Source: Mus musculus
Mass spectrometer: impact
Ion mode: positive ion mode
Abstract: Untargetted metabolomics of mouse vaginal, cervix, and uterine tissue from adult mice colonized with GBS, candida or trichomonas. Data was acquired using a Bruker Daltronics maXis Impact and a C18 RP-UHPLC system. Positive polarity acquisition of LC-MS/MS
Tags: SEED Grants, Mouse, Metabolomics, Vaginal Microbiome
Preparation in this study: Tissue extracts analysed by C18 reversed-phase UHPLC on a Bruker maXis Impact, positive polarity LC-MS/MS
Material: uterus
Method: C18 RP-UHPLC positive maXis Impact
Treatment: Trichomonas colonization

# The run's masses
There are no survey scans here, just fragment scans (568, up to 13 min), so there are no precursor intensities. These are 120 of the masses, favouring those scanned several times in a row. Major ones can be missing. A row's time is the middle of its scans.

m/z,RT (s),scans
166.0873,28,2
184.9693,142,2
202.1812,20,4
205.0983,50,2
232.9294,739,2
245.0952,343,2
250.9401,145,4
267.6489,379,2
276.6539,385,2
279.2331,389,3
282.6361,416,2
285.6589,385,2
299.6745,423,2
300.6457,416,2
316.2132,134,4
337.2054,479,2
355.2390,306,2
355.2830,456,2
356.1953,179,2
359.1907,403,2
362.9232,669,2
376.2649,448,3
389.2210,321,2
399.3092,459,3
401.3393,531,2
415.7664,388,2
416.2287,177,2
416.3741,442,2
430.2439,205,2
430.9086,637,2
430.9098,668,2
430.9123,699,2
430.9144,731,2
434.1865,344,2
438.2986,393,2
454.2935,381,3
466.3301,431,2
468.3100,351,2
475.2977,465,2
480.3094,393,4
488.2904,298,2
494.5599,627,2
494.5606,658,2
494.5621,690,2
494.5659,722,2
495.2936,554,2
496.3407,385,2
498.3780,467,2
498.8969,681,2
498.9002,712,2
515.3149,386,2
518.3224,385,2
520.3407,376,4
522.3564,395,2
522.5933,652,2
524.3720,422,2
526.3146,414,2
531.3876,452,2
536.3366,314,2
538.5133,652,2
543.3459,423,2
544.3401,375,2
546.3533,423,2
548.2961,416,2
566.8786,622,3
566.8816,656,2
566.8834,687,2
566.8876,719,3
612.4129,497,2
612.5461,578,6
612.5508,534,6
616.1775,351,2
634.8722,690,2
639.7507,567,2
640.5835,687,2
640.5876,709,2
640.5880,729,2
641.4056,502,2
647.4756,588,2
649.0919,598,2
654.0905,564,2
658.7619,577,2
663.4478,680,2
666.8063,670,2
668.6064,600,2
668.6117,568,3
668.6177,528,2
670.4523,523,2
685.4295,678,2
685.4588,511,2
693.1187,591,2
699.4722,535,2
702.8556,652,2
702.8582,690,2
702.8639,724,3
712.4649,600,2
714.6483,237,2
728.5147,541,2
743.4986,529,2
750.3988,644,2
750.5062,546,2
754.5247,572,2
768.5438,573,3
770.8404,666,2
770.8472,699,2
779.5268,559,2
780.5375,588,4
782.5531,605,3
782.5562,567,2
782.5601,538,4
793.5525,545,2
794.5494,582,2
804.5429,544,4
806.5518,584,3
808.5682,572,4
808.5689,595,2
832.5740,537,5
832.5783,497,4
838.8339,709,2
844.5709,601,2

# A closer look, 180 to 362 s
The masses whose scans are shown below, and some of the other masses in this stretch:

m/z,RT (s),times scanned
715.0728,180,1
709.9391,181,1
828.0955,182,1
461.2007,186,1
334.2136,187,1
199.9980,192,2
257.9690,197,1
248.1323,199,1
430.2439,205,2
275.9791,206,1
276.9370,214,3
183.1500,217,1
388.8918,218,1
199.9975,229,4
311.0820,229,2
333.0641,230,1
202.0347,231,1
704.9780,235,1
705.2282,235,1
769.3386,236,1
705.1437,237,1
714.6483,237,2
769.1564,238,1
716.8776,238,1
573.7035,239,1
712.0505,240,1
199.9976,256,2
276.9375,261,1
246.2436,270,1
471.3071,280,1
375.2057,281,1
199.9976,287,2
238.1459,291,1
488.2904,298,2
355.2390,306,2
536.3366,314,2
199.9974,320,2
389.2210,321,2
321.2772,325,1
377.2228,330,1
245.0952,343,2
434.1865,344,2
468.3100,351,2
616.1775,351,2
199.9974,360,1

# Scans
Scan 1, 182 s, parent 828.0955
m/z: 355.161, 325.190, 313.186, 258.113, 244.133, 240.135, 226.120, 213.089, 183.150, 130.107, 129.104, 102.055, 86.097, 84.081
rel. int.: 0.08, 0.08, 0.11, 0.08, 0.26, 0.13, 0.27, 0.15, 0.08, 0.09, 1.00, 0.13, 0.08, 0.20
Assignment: By mass alone: 102.055 C4H8NO2+, 86.097 C5H12N+, 84.081 C5H10N+.

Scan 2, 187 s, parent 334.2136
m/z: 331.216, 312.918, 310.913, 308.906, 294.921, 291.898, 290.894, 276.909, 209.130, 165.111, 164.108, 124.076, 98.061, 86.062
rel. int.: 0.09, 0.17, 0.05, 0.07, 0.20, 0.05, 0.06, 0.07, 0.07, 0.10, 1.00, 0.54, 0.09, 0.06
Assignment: Likely formula C18H27N3O3 ([M+H]+, ion C18H28N3O3+). This scan alone may not settle the call. (p = 0.85).
Assigned peaks: 98.061: C5H8NO+ | 124.076: C7H10NO+ | 164.108: C10H14NO+

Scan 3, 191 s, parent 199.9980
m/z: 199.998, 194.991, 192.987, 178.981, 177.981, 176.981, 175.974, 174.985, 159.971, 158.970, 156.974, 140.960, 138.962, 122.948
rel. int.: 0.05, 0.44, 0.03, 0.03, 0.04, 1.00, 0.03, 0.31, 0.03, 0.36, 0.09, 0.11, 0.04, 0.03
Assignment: Likely inorganic or metal-containing ion. (p = 0.80)

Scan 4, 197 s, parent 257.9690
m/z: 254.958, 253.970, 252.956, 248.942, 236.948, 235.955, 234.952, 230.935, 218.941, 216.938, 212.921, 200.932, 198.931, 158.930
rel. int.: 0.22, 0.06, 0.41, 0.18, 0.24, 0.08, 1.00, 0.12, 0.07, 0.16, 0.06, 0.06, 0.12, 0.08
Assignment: Likely inorganic or metal-containing ion. (p = 0.80)

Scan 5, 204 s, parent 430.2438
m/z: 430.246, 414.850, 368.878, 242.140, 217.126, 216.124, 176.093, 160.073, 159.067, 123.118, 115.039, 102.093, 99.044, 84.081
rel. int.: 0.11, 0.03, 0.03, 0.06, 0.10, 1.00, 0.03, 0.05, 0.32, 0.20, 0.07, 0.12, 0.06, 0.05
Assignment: [M+H]+ of C21H35NO8, probably COC(=O)CCC(=O)OCCN1C(C)(C)CC(OC(=O)CCC(=O)OC)CC1(C)C. (p = 0.78).
Chance of each structure for C21H35NO8 [M+H]+: 0.78 COC(=O)CCC(=O)OCCN1C(C)(C)CC(OC(=O)CCC(=O)OC)CC1(C)C | 0.22 something else
Assigned peaks: 84.081: C5H10N+ tetrahydropyridinium (piperidine type) | 99.044: C5H7O2+ | 102.093: C5H12NO+ | 115.039: C5H7O3+ | 123.118: C9H15+ | 216.124: C10H18NO4+ | 242.140: C12H20NO4+ | 430.246: C21H36NO8+ (precursor)

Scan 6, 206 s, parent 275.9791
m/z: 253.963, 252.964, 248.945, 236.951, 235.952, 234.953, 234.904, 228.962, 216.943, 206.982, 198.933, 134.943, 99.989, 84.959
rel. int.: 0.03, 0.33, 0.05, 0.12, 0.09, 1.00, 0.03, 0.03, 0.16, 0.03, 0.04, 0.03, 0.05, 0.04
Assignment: Likely inorganic or metal-containing ion. (p = 0.80)

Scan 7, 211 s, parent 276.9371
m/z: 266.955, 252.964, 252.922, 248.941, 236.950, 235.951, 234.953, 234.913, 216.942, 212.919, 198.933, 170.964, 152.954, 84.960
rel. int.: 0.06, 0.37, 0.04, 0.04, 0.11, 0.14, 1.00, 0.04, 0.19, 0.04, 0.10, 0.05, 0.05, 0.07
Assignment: Likely inorganic or metal-containing ion. (p = 0.80)

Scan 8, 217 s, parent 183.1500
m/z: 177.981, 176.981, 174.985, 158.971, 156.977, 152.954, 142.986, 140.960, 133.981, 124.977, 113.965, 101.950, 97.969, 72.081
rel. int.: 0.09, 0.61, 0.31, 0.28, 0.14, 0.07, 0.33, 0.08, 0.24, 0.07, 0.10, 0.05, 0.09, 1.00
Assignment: Ion formula probably C10H19N2O+. Much of the strong signal is not assigned to this ion.

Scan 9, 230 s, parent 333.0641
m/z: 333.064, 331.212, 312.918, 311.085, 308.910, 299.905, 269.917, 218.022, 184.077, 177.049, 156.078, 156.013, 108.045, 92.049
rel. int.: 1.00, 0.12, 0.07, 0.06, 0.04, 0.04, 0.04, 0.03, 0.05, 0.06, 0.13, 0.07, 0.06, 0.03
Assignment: By mass alone: 108.045 C6H6NO+, 92.049 C6H6N+.

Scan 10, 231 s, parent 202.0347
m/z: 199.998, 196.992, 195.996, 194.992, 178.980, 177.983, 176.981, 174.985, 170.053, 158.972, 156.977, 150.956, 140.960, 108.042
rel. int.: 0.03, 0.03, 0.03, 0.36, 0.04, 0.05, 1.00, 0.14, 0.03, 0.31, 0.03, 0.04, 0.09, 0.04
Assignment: Likely inorganic or metal-containing ion. (p = 0.80)

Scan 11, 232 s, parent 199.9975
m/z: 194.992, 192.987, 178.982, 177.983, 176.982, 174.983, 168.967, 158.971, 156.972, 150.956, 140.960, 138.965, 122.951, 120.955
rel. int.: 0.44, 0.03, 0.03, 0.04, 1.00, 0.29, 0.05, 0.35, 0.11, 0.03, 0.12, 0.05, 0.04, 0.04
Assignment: Likely inorganic or metal-containing ion. (p = 0.80)

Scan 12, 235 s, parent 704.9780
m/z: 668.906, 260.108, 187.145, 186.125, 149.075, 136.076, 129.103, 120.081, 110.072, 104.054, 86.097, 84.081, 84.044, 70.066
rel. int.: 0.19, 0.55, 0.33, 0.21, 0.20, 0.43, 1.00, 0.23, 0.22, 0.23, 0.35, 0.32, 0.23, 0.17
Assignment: By mass alone: 136.076 C8H10NO+, 129.103 C6H13N2O+, 120.081 C8H10N+, 86.097 C5H12N+, 84.081 C5H10N+, 84.044 C4H6NO+, 70.066 C4H8N+.

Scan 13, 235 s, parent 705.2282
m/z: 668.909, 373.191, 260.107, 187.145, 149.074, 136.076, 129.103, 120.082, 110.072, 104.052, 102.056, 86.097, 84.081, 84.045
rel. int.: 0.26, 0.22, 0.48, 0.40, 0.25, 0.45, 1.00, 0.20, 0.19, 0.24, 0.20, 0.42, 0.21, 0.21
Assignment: By mass alone: 136.076 C8H10NO+, 129.103 C6H13N2O+, 120.082 C8H10N+, 102.056 C4H8NO2+, 86.097 C5H12N+, 84.081 C5H10N+, 84.045 C4H6NO+.

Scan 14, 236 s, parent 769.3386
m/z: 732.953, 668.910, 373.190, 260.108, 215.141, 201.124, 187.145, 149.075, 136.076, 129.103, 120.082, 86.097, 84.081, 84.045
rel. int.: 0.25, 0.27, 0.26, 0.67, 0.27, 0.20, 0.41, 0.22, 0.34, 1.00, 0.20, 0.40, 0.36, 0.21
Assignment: By mass alone: 136.076 C8H10NO+, 129.103 C6H13N2O+, 86.097 C5H12N+, 84.081 C5H10N+, 84.045 C4H6NO+.

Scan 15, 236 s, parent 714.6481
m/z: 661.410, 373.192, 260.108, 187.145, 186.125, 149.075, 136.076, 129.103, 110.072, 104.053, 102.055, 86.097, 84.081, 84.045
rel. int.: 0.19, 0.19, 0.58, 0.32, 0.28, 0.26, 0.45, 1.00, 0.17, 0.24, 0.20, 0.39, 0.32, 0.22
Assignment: By mass alone: 129.103 C6H13N2O+, 102.055 C4H8NO2+, 86.097 C5H12N+, 84.081 C5H10N+, 84.045 C4H6NO+.

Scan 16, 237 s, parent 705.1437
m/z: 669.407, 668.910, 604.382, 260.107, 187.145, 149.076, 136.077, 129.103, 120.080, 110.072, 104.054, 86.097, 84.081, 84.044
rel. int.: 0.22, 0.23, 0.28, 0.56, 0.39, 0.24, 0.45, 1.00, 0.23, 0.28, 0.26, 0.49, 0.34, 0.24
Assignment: By mass alone: 129.103 C6H13N2O+, 120.080 C8H10N+, 110.072 C5H8N3+, 86.097 C5H12N+, 84.081 C5H10N+, 84.044 C4H6NO+.

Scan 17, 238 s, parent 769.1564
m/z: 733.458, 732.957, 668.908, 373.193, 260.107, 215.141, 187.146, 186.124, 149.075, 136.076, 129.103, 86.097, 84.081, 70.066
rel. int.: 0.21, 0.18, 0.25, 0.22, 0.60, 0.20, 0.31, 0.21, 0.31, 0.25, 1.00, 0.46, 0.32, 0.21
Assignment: By mass alone: 136.076 C8H10NO+, 129.103 C6H13N2O+, 86.097 C5H12N+, 84.081 C5H10N+, 70.066 C4H8N+.

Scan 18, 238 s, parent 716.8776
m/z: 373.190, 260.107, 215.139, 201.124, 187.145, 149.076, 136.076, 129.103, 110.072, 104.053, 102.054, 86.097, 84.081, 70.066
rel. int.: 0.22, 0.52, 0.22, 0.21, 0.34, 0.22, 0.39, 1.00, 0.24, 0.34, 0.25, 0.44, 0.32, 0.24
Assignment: By mass alone: 136.076 C8H10NO+, 129.103 C6H13N2O+, 86.097 C5H12N+, 84.081 C5H10N+, 70.066 C4H8N+.

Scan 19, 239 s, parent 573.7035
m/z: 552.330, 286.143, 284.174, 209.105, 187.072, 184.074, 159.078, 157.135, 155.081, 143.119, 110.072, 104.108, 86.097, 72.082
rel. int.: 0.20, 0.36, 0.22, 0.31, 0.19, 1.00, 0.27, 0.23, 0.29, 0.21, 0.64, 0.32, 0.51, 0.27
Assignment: By mass alone: 143.119 C7H15N2O+, 86.097 C5H12N+.

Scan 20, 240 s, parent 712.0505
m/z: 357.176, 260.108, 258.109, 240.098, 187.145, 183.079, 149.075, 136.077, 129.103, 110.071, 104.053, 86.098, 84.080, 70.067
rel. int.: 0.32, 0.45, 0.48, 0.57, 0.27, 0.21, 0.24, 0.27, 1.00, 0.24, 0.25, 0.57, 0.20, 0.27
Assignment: By mass alone: 136.077 C8H10NO+, 129.103 C6H13N2O+, 110.071 C5H8N3+, 84.080 C5H10N+.

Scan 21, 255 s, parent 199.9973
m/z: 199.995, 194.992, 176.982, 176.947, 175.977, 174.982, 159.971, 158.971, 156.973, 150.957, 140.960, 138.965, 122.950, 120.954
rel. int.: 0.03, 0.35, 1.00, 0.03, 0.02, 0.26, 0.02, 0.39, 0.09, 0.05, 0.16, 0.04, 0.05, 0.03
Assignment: Likely inorganic or metal-containing ion. (p = 0.80)

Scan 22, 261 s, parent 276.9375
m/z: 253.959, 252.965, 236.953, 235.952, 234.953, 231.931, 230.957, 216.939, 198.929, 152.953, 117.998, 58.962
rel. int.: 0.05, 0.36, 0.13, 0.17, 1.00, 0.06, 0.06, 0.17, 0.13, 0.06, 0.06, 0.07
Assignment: Likely inorganic or metal-containing ion. (p = 0.80)

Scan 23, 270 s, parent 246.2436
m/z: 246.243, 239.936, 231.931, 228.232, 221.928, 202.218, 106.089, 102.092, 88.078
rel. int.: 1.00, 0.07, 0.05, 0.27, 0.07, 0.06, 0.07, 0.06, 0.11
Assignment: Ion formula C14H32NO2+; adduct and structure open. This scan alone may not settle the call.

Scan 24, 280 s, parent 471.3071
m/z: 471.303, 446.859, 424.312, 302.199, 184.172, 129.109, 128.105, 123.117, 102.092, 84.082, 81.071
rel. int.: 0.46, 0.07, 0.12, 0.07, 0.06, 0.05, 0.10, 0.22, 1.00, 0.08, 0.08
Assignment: Ion formula probably C24H43N2O7+. This scan alone may not settle the call. (p = 0.75).
Assigned peaks: 81.071: C6H9+ | 84.082: C5H10N+ | 102.092: C5H12NO+ | 123.117: C9H15+ | 471.303: C24H43N2O7+ (precursor)

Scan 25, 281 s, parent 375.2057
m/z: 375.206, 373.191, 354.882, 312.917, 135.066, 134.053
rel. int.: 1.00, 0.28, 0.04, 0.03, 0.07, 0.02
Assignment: Ion formula probably C24H27N2O2+. This scan alone may not settle the call.

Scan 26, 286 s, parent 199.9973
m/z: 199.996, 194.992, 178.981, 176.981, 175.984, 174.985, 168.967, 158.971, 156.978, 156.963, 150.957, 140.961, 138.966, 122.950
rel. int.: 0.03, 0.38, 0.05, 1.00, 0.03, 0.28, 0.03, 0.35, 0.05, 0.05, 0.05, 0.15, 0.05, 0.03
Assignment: Likely inorganic or metal-containing ion. (p = 0.80)

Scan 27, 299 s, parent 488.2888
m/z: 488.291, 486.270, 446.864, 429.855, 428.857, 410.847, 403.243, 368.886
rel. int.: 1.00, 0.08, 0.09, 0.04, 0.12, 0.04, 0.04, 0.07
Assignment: Ion formula probably C28H39N3NaO3+. This scan alone may not settle the call.

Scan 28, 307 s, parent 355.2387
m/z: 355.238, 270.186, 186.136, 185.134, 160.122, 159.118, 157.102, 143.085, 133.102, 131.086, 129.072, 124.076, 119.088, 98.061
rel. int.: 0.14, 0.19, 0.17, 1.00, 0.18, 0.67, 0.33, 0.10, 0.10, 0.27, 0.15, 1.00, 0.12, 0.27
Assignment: Ion formula probably C22H31N2O2+. (p = 0.77).
Assigned peaks: 98.061: C5H8NO+ | 124.076: C7H10NO+ | 131.086: C10H11+ | 133.102: C10H13+ | 157.102: C12H13+ | 159.118: C12H15+ | 270.186: C18H24NO+ (C4H7NO lost) | 355.238: C22H31N2O2+ (precursor)

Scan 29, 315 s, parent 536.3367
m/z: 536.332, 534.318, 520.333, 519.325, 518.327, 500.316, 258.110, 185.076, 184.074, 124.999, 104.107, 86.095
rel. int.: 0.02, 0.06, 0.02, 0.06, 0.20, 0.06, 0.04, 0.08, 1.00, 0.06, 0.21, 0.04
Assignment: Likely formula C26H50NO8P ([M+H]+, ion C26H51NO8P+). (p = 0.80).
Assigned peaks: 104.107: C5H14NO+ | 184.074: C5H15NO4P+ | 258.110: C8H21NO6P+ | 500.316: C26H47NO6P+ (2 H2O lost) | 518.327: C26H49NO7P+ (H2O lost) | 536.332: C26H51NO8P+ (precursor)

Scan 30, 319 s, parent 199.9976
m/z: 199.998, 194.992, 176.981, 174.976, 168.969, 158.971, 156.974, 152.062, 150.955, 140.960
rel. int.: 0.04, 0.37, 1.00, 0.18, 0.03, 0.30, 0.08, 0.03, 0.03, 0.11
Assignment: Likely inorganic or metal-containing ion. This scan alone may not settle the call. (p = 0.78)

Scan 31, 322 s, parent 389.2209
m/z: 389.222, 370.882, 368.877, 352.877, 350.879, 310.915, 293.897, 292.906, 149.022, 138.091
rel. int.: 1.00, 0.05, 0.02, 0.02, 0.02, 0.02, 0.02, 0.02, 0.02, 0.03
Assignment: Ion formula probably C21H25N8+. This scan alone may not settle the call.

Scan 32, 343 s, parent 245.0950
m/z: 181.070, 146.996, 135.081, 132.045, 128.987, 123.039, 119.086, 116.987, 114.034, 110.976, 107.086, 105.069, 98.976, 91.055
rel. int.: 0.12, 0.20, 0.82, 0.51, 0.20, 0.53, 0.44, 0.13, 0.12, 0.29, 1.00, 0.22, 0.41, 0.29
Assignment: By mass alone: 135.081 C9H11O+, 119.086 C9H11+, 107.086 C8H11+, 91.055 C7H7+.

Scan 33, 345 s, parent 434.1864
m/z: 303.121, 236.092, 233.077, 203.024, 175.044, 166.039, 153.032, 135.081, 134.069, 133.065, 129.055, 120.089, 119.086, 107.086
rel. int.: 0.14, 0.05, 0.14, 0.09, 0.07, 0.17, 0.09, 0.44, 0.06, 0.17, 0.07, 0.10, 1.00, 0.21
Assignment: By mass alone: 135.081 C9H11O+, 129.055 C6H9O3+, 119.086 C9H11+, 107.086 C8H11+.

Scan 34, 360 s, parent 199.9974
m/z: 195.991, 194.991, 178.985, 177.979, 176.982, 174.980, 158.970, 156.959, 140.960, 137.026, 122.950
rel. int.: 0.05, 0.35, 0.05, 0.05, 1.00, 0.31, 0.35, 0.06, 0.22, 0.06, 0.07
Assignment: Likely inorganic or metal-containing ion. (p = 0.80)

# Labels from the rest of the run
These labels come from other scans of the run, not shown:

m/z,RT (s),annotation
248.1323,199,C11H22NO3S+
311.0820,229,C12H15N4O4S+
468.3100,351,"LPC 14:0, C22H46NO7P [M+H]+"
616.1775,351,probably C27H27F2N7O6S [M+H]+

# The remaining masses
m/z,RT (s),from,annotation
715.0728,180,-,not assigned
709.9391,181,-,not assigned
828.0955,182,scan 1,not assigned
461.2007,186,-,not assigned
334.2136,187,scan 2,probably C18H27N3O3 [M+H]+
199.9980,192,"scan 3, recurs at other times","probably an inorganic or metal-containing ion (perhaps background, or a peak's tail)"
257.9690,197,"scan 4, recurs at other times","probably an inorganic or metal-containing ion (perhaps background, or a peak's tail)"
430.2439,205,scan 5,"likely COC(=O)CCC(=O)OCCN1C(C)(C)CC(OC(=O)CCC(=O)OC)CC1(C)C, C21H35NO8 [M+H]+, usually a lab contaminant"
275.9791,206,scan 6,probably an inorganic or metal-containing ion
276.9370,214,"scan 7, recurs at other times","probably an inorganic or metal-containing ion (perhaps background, or a peak's tail)"
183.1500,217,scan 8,tentatively C10H19N2O+ (the spectrum may be mixed)
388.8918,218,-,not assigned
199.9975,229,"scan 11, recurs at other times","probably an inorganic or metal-containing ion (perhaps background, or a peak's tail)"
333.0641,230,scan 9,not assigned
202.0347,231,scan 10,probably an inorganic or metal-containing ion
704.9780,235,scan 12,not assigned
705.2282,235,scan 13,not assigned
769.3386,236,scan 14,not assigned
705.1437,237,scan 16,not assigned
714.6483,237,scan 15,not assigned
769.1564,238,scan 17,not assigned
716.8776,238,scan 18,not assigned
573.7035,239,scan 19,not assigned
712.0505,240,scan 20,not assigned
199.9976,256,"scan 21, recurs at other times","probably an inorganic or metal-containing ion (perhaps background, or a peak's tail)"
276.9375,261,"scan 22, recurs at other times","probably an inorganic or metal-containing ion (perhaps background, or a peak's tail)"
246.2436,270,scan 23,probably C14H32NO2+
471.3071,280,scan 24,tentatively C24H43N2O7+
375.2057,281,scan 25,tentatively C24H27N2O2+
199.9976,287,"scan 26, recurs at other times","probably an inorganic or metal-containing ion (perhaps background, or a peak's tail)"
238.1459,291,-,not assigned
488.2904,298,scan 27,tentatively C28H39N3NaO3+
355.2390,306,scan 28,tentatively C22H31N2O2+
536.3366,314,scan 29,probably C26H50NO8P [M+H]+
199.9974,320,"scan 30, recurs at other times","probably an inorganic or metal-containing ion (perhaps background, or a peak's tail)"
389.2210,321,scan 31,tentatively C21H25N8+
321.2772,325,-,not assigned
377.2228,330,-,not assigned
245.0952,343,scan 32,not assigned
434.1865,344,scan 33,not assigned
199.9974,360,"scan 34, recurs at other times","probably an inorganic or metal-containing ion (perhaps background, or a peak's tail)"